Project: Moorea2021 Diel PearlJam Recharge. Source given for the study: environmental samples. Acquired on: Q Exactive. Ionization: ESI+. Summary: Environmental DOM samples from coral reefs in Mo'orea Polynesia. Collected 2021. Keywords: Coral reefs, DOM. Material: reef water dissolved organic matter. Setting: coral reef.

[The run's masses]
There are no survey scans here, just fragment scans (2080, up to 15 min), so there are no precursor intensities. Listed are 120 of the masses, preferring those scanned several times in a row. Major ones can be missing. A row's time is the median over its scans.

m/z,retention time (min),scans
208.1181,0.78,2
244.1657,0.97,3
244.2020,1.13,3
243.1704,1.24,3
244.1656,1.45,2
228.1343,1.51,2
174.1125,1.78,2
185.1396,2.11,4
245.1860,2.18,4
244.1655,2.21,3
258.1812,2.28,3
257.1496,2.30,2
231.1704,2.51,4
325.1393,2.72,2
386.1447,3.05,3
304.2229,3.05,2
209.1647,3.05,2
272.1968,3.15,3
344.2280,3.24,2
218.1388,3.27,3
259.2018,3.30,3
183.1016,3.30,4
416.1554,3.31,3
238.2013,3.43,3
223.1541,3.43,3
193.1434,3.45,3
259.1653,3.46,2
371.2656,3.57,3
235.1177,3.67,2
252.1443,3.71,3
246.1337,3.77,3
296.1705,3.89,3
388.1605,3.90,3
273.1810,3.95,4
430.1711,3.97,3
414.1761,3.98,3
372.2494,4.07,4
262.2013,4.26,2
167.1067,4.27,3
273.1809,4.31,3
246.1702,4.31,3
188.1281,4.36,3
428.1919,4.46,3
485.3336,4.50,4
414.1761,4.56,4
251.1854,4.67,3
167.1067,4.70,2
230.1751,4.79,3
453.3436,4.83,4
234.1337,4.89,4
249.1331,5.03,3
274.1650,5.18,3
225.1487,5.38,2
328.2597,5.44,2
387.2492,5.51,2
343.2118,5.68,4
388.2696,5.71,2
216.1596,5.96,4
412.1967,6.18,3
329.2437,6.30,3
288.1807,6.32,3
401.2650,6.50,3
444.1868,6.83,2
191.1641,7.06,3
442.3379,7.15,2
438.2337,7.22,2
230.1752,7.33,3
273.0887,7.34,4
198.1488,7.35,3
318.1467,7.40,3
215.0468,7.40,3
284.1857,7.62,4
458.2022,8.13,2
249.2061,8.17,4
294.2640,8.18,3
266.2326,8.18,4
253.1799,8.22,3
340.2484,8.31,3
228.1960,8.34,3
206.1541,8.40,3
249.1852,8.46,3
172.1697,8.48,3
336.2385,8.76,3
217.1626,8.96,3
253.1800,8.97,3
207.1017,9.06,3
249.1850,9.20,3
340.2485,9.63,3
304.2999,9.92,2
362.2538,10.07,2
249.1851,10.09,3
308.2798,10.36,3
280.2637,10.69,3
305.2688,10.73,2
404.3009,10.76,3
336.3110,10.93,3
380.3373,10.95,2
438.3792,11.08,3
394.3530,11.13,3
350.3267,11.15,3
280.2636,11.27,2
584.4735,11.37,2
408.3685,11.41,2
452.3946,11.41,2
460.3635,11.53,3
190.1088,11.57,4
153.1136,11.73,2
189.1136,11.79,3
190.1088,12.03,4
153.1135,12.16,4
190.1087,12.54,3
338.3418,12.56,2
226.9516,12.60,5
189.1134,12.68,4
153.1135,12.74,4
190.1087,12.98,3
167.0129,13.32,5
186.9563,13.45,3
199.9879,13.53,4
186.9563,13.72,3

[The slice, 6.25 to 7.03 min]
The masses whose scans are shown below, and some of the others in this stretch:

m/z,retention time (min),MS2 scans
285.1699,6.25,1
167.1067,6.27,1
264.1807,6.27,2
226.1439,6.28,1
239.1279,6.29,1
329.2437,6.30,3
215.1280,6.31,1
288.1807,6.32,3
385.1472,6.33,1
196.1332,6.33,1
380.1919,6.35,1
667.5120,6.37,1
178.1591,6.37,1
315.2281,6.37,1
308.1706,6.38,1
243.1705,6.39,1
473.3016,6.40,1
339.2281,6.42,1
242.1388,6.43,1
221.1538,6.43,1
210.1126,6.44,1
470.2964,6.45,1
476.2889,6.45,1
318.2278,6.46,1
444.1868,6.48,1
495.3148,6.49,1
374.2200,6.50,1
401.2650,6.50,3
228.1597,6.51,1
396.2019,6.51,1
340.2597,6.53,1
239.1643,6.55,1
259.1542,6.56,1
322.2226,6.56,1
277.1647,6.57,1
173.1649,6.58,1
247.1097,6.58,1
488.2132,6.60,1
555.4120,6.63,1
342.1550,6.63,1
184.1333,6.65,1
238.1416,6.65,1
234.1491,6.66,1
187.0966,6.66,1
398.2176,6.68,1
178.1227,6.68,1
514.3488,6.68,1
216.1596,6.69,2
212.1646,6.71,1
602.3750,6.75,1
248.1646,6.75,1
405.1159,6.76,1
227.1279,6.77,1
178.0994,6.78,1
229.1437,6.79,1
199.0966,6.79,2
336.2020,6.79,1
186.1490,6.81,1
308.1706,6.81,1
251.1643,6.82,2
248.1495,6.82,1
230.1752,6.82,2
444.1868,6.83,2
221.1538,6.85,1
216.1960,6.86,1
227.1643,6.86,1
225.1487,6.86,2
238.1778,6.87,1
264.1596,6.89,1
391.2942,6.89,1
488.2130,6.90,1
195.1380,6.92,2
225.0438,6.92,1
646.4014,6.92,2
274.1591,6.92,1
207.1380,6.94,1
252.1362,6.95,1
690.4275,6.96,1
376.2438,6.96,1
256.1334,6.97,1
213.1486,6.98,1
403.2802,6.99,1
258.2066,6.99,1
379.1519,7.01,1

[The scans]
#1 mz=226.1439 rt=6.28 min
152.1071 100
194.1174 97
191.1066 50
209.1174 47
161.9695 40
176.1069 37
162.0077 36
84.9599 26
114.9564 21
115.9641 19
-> C12H20NO3+; most likely C12H19NO3 as [M+H]+. No structure assigned. Confidence 0.85.
Annotated peaks: 152.1071 = C9H14NO+ loss of C3H6O2; 176.1069 = C11H14NO+; 191.1066 = C12H15O2+ loss of H2O + NH3; 194.1174 = C11H16NO2+ loss of CH4O; 209.1174 = C12H17O3+ loss of NH3

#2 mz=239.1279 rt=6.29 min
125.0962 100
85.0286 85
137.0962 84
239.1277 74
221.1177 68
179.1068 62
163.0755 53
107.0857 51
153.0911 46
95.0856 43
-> C13H19O4+; most likely C13H18O4 as [M+H]+. No structure assigned. Confidence 0.96.
Annotated peaks: 85.0286 = C4H5O2+; 95.0856 = C7H11+; 107.0857 = C8H11+; 125.0962 = C8H13O+; 137.0962 = C9H13O+; 153.0911 = C9H13O2+ loss of C4H6O2; 163.0755 = C10H11O2+ loss of C3H8O2; 179.1068 = C11H15O2+ loss of C2H4O2; 221.1177 = C13H17O3+ loss of H2O; 239.1277 = C13H19O4+ (precursor)

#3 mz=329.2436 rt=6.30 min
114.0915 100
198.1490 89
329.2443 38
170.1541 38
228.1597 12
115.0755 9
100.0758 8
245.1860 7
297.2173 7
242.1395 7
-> C17H33N2O4+; most likely C17H32N2O4 as [M+H]+. No structure assigned. Confidence 0.98. Class: Fatty Acyls.
Possible structures for C17H32N2O4 [M+H]+ (probability): CCCCCNC(=O)CCCCC(=O)NCCCCCC(=O)O (in silico) 0.21; something else 0.79
Annotated peaks: 100.0758 = C5H10NO+; 114.0915 = C6H12NO+; 115.0755 = C6H11O2+; 170.1541 = C10H20NO+; 198.1490 = C11H20NO2+; 228.1597 = C12H22NO3+; 242.1395 = C12H20NO4+ loss of C5H13N; 245.1860 = C12H25N2O3+ loss of C5H8O; 297.2173 = C16H29N2O3+ loss of CH4O; 329.2443 = C17H33N2O4+ (precursor)

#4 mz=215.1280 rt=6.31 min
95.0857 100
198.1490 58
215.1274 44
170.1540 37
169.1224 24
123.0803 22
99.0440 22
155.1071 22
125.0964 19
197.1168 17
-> Ion formula C11H19O4+; adduct and structure open. Confidence 1.00.
Annotated peaks: 95.0857 = C7H11+; 99.0440 = C5H7O2+; 123.0803 = C8H11O+ loss of C3H8O3; 125.0964 = C8H13O+ loss of C3H6O3; 155.1071 = C9H15O2+ loss of C2H4O2; 169.1224 = C10H17O2+ loss of CH2O2; 197.1168 = C11H17O3+ loss of H2O; 215.1274 = C11H19O4+ (precursor)

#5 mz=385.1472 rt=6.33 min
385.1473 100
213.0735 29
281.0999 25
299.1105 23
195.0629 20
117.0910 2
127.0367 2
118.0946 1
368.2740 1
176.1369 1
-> Likely CC(O)CC(=O)OC(C)CC(=O)OC(C)CC(=O)OC(C)CC(=O)O (C16H26O9, [M+Na]+). Confidence 0.78. Class: Carboxylic acids and derivatives.
Possible structures for C16H26O9 [M+Na]+ (probability): CC(O)CC(=O)OC(C)CC(=O)OC(C)CC(=O)OC(C)CC(=O)O 0.78; something else 0.22
Annotated peaks: 117.0910 = C6H13O2+; 127.0367 = C4H8NaO3+; 195.0629 = C8H12NaO4+; 213.0735 = C8H14NaO5+; 281.0999 = C12H18NaO6+; 299.1105 = C12H20NaO7+ loss of C4H6O2; 385.1473 = C16H26NaO9+ (precursor)

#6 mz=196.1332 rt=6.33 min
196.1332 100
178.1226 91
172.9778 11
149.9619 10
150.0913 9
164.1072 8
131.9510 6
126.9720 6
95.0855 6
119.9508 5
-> Ion formula C11H18NO2+; adduct and structure open. This scan alone may not settle the call. Confidence 0.98.
Annotated peaks: 95.0855 = C7H11+; 150.0913 = C9H12NO+ loss of C2H6O; 164.1072 = C10H14NO+ loss of CH4O; 178.1226 = C11H16NO+ loss of H2O; 196.1332 = C11H18NO2+ (precursor)

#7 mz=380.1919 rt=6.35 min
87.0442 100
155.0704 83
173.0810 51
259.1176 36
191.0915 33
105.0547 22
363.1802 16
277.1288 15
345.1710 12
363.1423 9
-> Comes out with scan 5, and together they fit one molecule, C16H26O9, as [M+Na]+ there and [M+NH4]+ here. Likely CC(O)CC(=O)OC(C)CC(=O)OC(C)CC(=O)OC(C)CC(=O)O (C16H26O9, [M+NH4]+). Confidence 0.70. Class: Carboxylic acids and derivatives.
Possible structures for C16H26O9 [M+NH4]+ (probability): CC(O)CC(=O)OC(C)CC(=O)OC(C)CC(=O)OC(C)CC(=O)O 0.70; something else 0.30
Annotated peaks: 87.0442 = C4H7O2+; 105.0547 = C4H9O3+; 155.0704 = C8H11O3+; 173.0810 = C8H13O4+; 191.0915 = C8H15O5+; 259.1176 = C12H19O6+; 277.1288 = C12H21O7+

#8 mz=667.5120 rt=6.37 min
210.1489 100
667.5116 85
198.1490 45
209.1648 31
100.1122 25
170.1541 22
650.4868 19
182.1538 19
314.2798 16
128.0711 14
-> C35H67N6O6+; most likely C35H66N6O6 as [M+H]+. No structure assigned. Confidence 0.96.
Annotated peaks: 100.1122 = C6H14N+; 128.0711 = C6H10NO2+; 170.1541 = C10H20NO+; 182.1538 = C11H20NO+; 198.1490 = C11H20NO2+; 209.1648 = C12H21N2O+; 210.1489 = C12H20NO2+; 314.2798 = C17H36N3O2+; 650.4868 = C35H64N5O6+ loss of NH3; 667.5116 = C35H67N6O6+ (precursor)

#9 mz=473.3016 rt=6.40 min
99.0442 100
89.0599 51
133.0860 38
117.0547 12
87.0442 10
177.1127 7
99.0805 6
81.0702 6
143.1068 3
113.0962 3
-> Small ions: 133.0860 C6H13O3+, 117.0547 C5H9O3+, 99.0805 C6H11O+, 99.0442 C5H7O2+, 89.0599 C4H9O2+, 87.0442 C4H7O2+, 81.0702 C6H9+. Tentative formulas, best first: C25H46O6P+ 0.11. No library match.

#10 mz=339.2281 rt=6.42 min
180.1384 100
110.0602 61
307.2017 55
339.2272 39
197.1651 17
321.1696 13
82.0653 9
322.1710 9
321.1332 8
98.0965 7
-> C18H31N2O4+; most likely C18H30N2O4 as [M+H]+. No structure assigned. Confidence 0.84.
Annotated peaks: 82.0653 = C5H8N+; 98.0965 = C6H12N+; 110.0602 = C6H8NO+; 180.1384 = C11H18NO+; 197.1651 = C11H21N2O+; 307.2017 = C17H27N2O3+ loss of CH4O; 339.2272 = C18H31N2O4+ (precursor)

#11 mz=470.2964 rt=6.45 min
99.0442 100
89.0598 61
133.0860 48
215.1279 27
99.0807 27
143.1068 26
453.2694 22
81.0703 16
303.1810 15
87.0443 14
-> C21H44NO10+; most likely C21H40O10 as [M+NH4]+. No structure assigned. Confidence 0.89.
Annotated peaks: 81.0703 = C6H9+; 87.0443 = C4H7O2+; 89.0598 = C4H9O2+; 99.0442 = C5H7O2+; 99.0807 = C6H11O+; 133.0860 = C6H13O3+; 143.1068 = C8H15O2+; 215.1279 = C11H19O4+; 453.2694 = C21H41O10+ loss of NH3

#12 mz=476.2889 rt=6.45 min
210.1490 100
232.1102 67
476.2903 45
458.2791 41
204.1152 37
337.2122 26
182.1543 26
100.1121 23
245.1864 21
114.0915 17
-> Neutral losses: H2O to 458.2791. Small ions: 114.0915 C6H12NO+, 100.1121 C6H14N+. Tentative formulas, best first: C27H39N3NaO3+ 0.22. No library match.

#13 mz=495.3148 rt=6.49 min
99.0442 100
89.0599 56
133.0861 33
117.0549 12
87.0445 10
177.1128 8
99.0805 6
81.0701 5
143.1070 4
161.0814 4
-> Small ions: 133.0861 C6H13O3+, 117.0549 C5H9O3+, 99.0805 C6H11O+, 99.0442 C5H7O2+, 89.0599 C4H9O2+, 87.0445 C4H7O2+. No formula scored well. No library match.

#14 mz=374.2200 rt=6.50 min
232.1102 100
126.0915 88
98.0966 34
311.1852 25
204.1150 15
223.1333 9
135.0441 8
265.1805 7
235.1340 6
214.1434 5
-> Small ions: 126.0915 C7H12NO+, 98.0966 C6H12N+. No formula scored well. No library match.

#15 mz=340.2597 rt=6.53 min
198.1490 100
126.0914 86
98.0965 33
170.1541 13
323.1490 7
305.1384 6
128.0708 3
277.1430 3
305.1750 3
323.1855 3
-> Ion formula probably C18H34N3O3+. Confidence 0.82.
Annotated peaks: 98.0965 = C6H12N+; 126.0914 = C7H12NO+; 170.1541 = C10H20NO+; 198.1490 = C11H20NO2+

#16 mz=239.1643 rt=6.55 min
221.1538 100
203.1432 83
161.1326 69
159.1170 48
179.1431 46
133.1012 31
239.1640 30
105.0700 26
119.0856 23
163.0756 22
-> C14H23O3+; most likely C14H22O3 as [M+H]+. No structure assigned. Confidence 0.73.
Annotated peaks: 105.0700 = C8H9+; 119.0856 = C9H11+; 133.1012 = C10H13+; 159.1170 = C12H15+; 161.1326 = C12H17+ loss of C2H6O3; 179.1431 = C12H19O+ loss of C2H4O2; 203.1432 = C14H19O+ loss of 2 H2O; 221.1538 = C14H21O2+ loss of H2O; 239.1640 = C14H23O3+ (precursor)

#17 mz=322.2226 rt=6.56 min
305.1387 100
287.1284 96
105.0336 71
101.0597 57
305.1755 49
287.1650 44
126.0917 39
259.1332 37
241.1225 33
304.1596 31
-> Ion formula probably C15H32NO6+. This scan alone may not settle the call.

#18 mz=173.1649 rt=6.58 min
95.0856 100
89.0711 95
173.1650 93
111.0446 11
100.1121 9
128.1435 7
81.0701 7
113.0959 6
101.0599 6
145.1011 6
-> C9H21N2O+; most likely C9H20N2O as [M+H]+. No structure assigned. Confidence 0.87.
Annotated peaks: 81.0701 = C6H9+; 89.0711 = C3H9N2O+ loss of C6H12; 95.0856 = C7H11+; 100.1121 = C6H14N+ loss of C3H7NO; 113.0959 = C7H13O+ loss of C2H8N2; 128.1435 = C8H18N+ loss of CH3NO; 173.1650 = C9H21N2O+ (precursor)

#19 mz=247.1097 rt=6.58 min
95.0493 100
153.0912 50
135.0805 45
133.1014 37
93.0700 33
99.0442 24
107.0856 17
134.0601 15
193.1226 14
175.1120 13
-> Small ions: 153.0912 C9H13O2+, 133.1014 C10H13+, 107.0856 C8H11+, 99.0442 C5H7O2+, 95.0493 C6H7O+, 93.0700 C7H9+. Tentative formulas, best first: C11H20O4P+ 0.11. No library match.

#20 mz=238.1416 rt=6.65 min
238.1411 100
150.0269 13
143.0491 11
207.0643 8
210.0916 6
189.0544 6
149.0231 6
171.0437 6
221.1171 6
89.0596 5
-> Ion formula C11H21NNaO3+; adduct and structure open. Another ion of the same compound would help confirm this.

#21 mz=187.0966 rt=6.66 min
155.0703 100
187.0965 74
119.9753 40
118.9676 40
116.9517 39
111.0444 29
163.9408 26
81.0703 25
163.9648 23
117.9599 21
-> Ion formula C9H15O4+; adduct and structure open.

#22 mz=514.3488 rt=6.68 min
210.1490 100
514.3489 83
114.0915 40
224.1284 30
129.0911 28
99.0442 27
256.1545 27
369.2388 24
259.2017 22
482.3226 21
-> C26H48N3O7+; most likely C26H47N3O7 as [M+H]+. No structure assigned. Confidence 0.99. Class: Fatty Acyls.
Possible structures for C26H47N3O7 [M+H]+ (probability): COC(=O)CCCCCNC(=O)CCCCCNC(=O)CCCCCNC(=O)CCCCC(=O)OC 0.46; something else 0.54
Annotated peaks: 99.0442 = C5H7O2+; 114.0915 = C6H12NO+; 129.0911 = C7H13O2+; 210.1490 = C12H20NO2+; 224.1284 = C12H18NO3+; 256.1545 = C13H22NO4+; 259.2017 = C13H27N2O3+; 369.2388 = C19H33N2O5+; 482.3226 = C25H44N3O6+ loss of CH4O; 514.3489 = C26H48N3O7+ (precursor)

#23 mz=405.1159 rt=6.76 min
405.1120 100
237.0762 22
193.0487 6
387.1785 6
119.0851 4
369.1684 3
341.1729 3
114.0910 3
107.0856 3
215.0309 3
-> Small ions: 114.0910 C6H12NO+, 107.0856 C8H11+. No formula scored well. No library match.

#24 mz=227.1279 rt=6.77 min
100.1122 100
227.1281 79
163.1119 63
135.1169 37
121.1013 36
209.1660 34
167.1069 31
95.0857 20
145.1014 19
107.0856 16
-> C12H19O4+; most likely C12H18O4 as [M+H]+. No structure assigned. Confidence 0.87.
Annotated peaks: 95.0857 = C7H11+; 107.0856 = C8H11+; 121.1013 = C9H13+; 135.1169 = C10H15+ loss of C2H4O4; 145.1014 = C11H13+; 163.1119 = C11H15O+ loss of CH2O2 + H2O; 167.1069 = C10H15O2+ loss of C2H4O2; 227.1281 = C12H19O4+ (precursor)

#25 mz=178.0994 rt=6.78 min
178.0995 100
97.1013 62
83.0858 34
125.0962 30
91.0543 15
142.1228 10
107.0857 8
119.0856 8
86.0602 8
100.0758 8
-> [M+H]+ of C8H16ClNO; best candidate, uncertain: 8-chlorooctanamide, NC(=O)CCCCCCCCl. Confidence 0.63. Class: Fatty Acyls.
Possible structures for C8H16ClNO [M+H]+ (probability): 8-chlorooctanamide, NC(=O)CCCCCCCCl 0.63; something else 0.37
Annotated peaks: 83.0858 = C6H11+ loss of C2H6ClNO; 86.0602 = C4H8NO+ loss of C4H9Cl; 97.1013 = C7H13+ loss of CH4ClNO; 100.0758 = C5H10NO+ loss of C3H7Cl; 142.1228 = C8H16NO+ loss of HCl; 178.0995 = C8H17ClNO+ (precursor)

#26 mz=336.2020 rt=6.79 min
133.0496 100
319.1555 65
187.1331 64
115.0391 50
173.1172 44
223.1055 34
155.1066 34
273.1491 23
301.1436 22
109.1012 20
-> Ion formula C15H30NO7+; adduct and structure open. Confidence 0.91.
Annotated peaks: 109.1012 = C8H13+; 115.0391 = C5H7O3+; 133.0496 = C5H9O4+; 155.1066 = C9H15O2+; 173.1172 = C9H17O3+; 187.1331 = C10H19O3+

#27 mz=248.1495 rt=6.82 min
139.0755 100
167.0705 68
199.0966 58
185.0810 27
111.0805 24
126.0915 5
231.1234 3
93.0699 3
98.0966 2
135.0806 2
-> C11H22NO5+; most likely C11H18O5 as [M+NH4]+. No structure assigned. Confidence 0.97. Class: Keto acids and derivatives.
Annotated peaks: 111.0805 = C7H11O+; 139.0755 = C8H11O2+; 167.0705 = C9H11O3+; 185.0810 = C9H13O4+; 199.0966 = C10H15O4+

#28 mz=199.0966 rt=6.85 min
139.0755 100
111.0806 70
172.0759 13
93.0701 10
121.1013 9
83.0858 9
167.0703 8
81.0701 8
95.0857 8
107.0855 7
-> C10H15O4+; most likely C10H14O4 as [M+H]+. No structure assigned. Confidence 0.74.
Annotated peaks: 81.0701 = C6H9+; 83.0858 = C6H11+; 93.0701 = C7H9+; 95.0857 = C7H11+; 107.0855 = C8H11+ loss of C2H4O4; 111.0806 = C7H11O+ loss of C3H4O3; 121.1013 = C9H13+ loss of CH2O4; 139.0755 = C8H11O2+ loss of C2H4O2; 167.0703 = C9H11O3+ loss of CH4O

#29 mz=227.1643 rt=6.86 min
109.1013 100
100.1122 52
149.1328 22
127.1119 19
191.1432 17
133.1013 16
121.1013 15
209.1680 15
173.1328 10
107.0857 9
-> C13H23O3+; most likely C13H22O3 as [M+H]+. No structure assigned. Confidence 0.89.
Annotated peaks: 107.0857 = C8H11+; 109.1013 = C8H13+; 121.1013 = C9H13+; 127.1119 = C8H15O+; 133.1013 = C10H13+; 149.1328 = C11H17+ loss of C2H6O3; 173.1328 = C13H17+ loss of 3 H2O; 191.1432 = C13H19O+ loss of 2 H2O

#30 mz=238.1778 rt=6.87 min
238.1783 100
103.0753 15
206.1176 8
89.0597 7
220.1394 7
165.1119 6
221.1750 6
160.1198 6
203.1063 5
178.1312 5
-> Ion formula C12H25NNaO2+; adduct and structure open. Another ion of the same compound would help confirm this.

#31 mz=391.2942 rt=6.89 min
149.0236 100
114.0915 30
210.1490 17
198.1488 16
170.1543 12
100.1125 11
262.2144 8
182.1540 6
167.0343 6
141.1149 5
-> Small ions: 170.1543 C10H20NO+, 114.0915 C6H12NO+, 100.1125 C6H14N+. No formula scored well. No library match.

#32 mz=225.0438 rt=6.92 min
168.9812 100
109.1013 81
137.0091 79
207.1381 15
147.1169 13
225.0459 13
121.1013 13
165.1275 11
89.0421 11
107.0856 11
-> Neutral losses: C4H8 to 168.9812. No formula scored well. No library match.

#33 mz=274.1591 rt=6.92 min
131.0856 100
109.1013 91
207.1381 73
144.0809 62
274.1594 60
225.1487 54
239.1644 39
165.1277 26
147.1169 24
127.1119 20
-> C20H20N+; most likely C20H19N as [M+H]+. No structure assigned. Confidence 0.88.
Annotated peaks: 109.1013 = C8H13+; 131.0856 = C10H11+; 144.0809 = C10H10N+; 147.1169 = C11H15+; 274.1594 = C20H20N+ (precursor)

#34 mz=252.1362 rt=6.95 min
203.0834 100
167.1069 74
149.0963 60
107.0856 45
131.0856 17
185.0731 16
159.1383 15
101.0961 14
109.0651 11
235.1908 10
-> Ion formula probably C11H23ClNO3+. Confidence 0.67.
Annotated peaks: 101.0961 = C6H13O+; 107.0856 = C8H11+; 109.0651 = C7H9O+; 131.0856 = C10H11+; 159.1383 = C9H19O2+ loss of C2H4ClNO; 185.0731 = C10H14ClO+; 203.0834 = C10H16ClO2+

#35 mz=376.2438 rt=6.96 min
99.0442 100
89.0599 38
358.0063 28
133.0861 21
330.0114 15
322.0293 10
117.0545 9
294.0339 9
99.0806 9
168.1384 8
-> Small ions: 168.1384 C10H18NO+, 133.0861 C6H13O3+, 117.0545 C5H9O3+, 99.0806 C6H11O+, 99.0442 C5H7O2+, 89.0599 C4H9O2+. No formula scored well. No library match.

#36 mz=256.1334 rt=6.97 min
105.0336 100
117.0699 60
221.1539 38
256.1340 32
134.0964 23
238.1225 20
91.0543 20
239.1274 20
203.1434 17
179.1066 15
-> Tentatively N-Benzoyl-L-phenylalaninol, O=C(NC(CO)Cc1ccccc1)c1ccccc1 or a related isomer (C16H17NO2, [M+H]+). Confidence 0.69. Class: Benzene and substituted derivatives.
Possible structures for C16H17NO2 [M+H]+ (probability): N-Benzoyl-L-phenylalaninol, O=C(NC(CO)Cc1ccccc1)c1ccccc1 0.22; something else 0.78
Annotated peaks: 91.0543 = C7H7+; 105.0336 = C7H5O+; 117.0699 = C9H9+; 134.0964 = C9H12N+; 179.1066 = C11H15O2+ loss of C5H3N; 238.1225 = C16H16NO+ loss of H2O; 256.1340 = C16H18NO2+ (precursor)

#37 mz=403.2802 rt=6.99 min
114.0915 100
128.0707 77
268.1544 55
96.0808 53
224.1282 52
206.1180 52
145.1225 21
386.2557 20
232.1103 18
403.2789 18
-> C20H39N2O6+; most likely C20H38N2O6 as [M+H]+. No structure assigned. Confidence 0.96.
Annotated peaks: 96.0808 = C6H10N+; 114.0915 = C6H12NO+; 128.0707 = C6H10NO2+; 145.1225 = C8H17O2+; 206.1180 = C12H16NO2+; 403.2789 = C20H39N2O6+ (precursor)

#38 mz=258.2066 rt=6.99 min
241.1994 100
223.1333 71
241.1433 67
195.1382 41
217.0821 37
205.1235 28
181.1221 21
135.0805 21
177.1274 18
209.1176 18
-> Ion formula probably C14H28NO3+. Much of the strong signal is not assigned to this ion.

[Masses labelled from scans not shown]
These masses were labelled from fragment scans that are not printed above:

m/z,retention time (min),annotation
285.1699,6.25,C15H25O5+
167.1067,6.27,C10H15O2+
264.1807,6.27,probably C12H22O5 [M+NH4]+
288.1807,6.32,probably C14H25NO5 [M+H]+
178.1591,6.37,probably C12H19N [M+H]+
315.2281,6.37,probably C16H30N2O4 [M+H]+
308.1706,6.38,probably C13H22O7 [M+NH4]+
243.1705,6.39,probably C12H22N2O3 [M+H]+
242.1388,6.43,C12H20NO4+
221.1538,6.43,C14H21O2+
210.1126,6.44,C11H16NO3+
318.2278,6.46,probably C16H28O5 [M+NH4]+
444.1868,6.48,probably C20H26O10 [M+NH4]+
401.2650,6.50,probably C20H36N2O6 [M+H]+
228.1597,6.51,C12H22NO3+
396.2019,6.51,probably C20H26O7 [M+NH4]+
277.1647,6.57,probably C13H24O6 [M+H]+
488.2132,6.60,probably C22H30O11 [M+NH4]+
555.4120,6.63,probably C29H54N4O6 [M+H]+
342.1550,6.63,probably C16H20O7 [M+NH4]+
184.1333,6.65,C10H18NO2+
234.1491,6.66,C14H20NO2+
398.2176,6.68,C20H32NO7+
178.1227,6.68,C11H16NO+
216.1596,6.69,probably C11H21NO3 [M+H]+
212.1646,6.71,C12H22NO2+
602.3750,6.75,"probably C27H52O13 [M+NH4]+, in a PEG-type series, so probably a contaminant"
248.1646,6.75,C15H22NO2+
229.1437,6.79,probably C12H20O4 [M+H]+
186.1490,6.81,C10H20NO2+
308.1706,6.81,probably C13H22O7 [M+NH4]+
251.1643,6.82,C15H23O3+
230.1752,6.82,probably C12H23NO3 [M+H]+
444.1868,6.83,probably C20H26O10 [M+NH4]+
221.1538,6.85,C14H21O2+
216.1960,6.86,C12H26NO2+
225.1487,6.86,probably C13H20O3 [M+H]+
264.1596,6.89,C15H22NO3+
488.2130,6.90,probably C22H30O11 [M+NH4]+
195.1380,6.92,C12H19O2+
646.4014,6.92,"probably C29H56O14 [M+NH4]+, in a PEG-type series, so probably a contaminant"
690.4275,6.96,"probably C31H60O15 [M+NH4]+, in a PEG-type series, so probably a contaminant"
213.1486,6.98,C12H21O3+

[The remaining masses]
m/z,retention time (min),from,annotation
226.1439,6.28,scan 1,probably C12H19NO3 [M+H]+
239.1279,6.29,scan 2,probably C13H18O4 [M+H]+
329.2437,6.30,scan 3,probably C17H32N2O4 [M+H]+
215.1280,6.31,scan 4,C11H19O4+
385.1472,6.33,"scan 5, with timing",probably [M+Na]+ of the molecule that gives 380.1919 (C16H26O9)
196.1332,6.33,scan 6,probably C11H18NO2+
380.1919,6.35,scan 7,"likely CC(O)CC(=O)OC(C)CC(=O)OC(C)CC(=O)OC(C)CC(=O)O, C16H26O9 [M+NH4]+"
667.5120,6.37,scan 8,probably C35H66N6O6 [M+H]+
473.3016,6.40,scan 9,not assigned
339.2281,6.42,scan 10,probably C18H30N2O4 [M+H]+
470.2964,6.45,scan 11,"probably C21H40O10 [M+NH4]+, in a PEG-type series, so probably a contaminant"
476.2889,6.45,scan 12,not assigned
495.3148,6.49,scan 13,not assigned
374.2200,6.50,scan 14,not assigned
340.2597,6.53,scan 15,tentatively C18H34N3O3+
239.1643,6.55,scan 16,probably C14H22O3 [M+H]+
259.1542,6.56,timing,probably [M+H-H2O]+ of the molecule that gives 277.1647 (C13H24O6)
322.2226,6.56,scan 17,tentatively C15H32NO6+
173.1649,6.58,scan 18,probably C9H20N2O [M+H]+
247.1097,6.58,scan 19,not assigned
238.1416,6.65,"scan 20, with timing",probably [M+Na]+ of the molecule that gives 216.1596 (C11H21NO3)
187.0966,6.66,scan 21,probably C9H15O4+
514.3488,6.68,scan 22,probably C26H47N3O7 [M+H]+
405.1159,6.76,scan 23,not assigned
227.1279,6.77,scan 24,probably C12H18O4 [M+H]+
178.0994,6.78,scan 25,"tentatively 8-chlorooctanamide, C8H16ClNO [M+H]+"
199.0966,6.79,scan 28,probably C10H14O4 [M+H]+
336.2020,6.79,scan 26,C15H30NO7+
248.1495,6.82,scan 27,probably C11H18O5 [M+NH4]+
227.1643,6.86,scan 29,probably C13H22O3 [M+H]+
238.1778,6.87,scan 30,probably C12H25NNaO2+
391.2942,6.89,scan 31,not assigned
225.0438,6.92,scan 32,not assigned
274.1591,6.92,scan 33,probably C20H19N [M+H]+
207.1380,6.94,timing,probably [M+H-H2O]+ of the molecule that gives 225.1487 (C13H20O3)
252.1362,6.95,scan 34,tentatively C11H23ClNO3+
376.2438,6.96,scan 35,not assigned
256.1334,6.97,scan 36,"tentatively N-Benzoyl-L-phenylalaninol or an isomer, C16H17NO2 [M+H]+"
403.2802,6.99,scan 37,probably C20H38N2O6 [M+H]+
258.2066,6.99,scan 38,tentatively C14H28NO3+ (the spectrum may be mixed)
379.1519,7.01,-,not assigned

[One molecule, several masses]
- At 6.35 min, 2 masses probably come from one molecule, likely CC(O)CC(=O)OC(C)CC(=O)OC(C)CC(=O)OC(C)CC(=O)O (C16H26O9): 380.1919 [M+NH4]+ and 385.1472 [M+Na]+.
- At 6.57 min, 2 masses probably come from one molecule, C13H24O6: 277.1647 [M+H]+ and 259.1542 [M+H-H2O]+.
- At 6.69 min, 2 masses probably come from one molecule, C11H21NO3: 216.1596 [M+H]+ and 238.1416 [M+Na]+.
- At 6.86 min, 2 masses probably come from one molecule, C13H20O3: 225.1487 [M+H]+ and 207.1380 [M+H-H2O]+.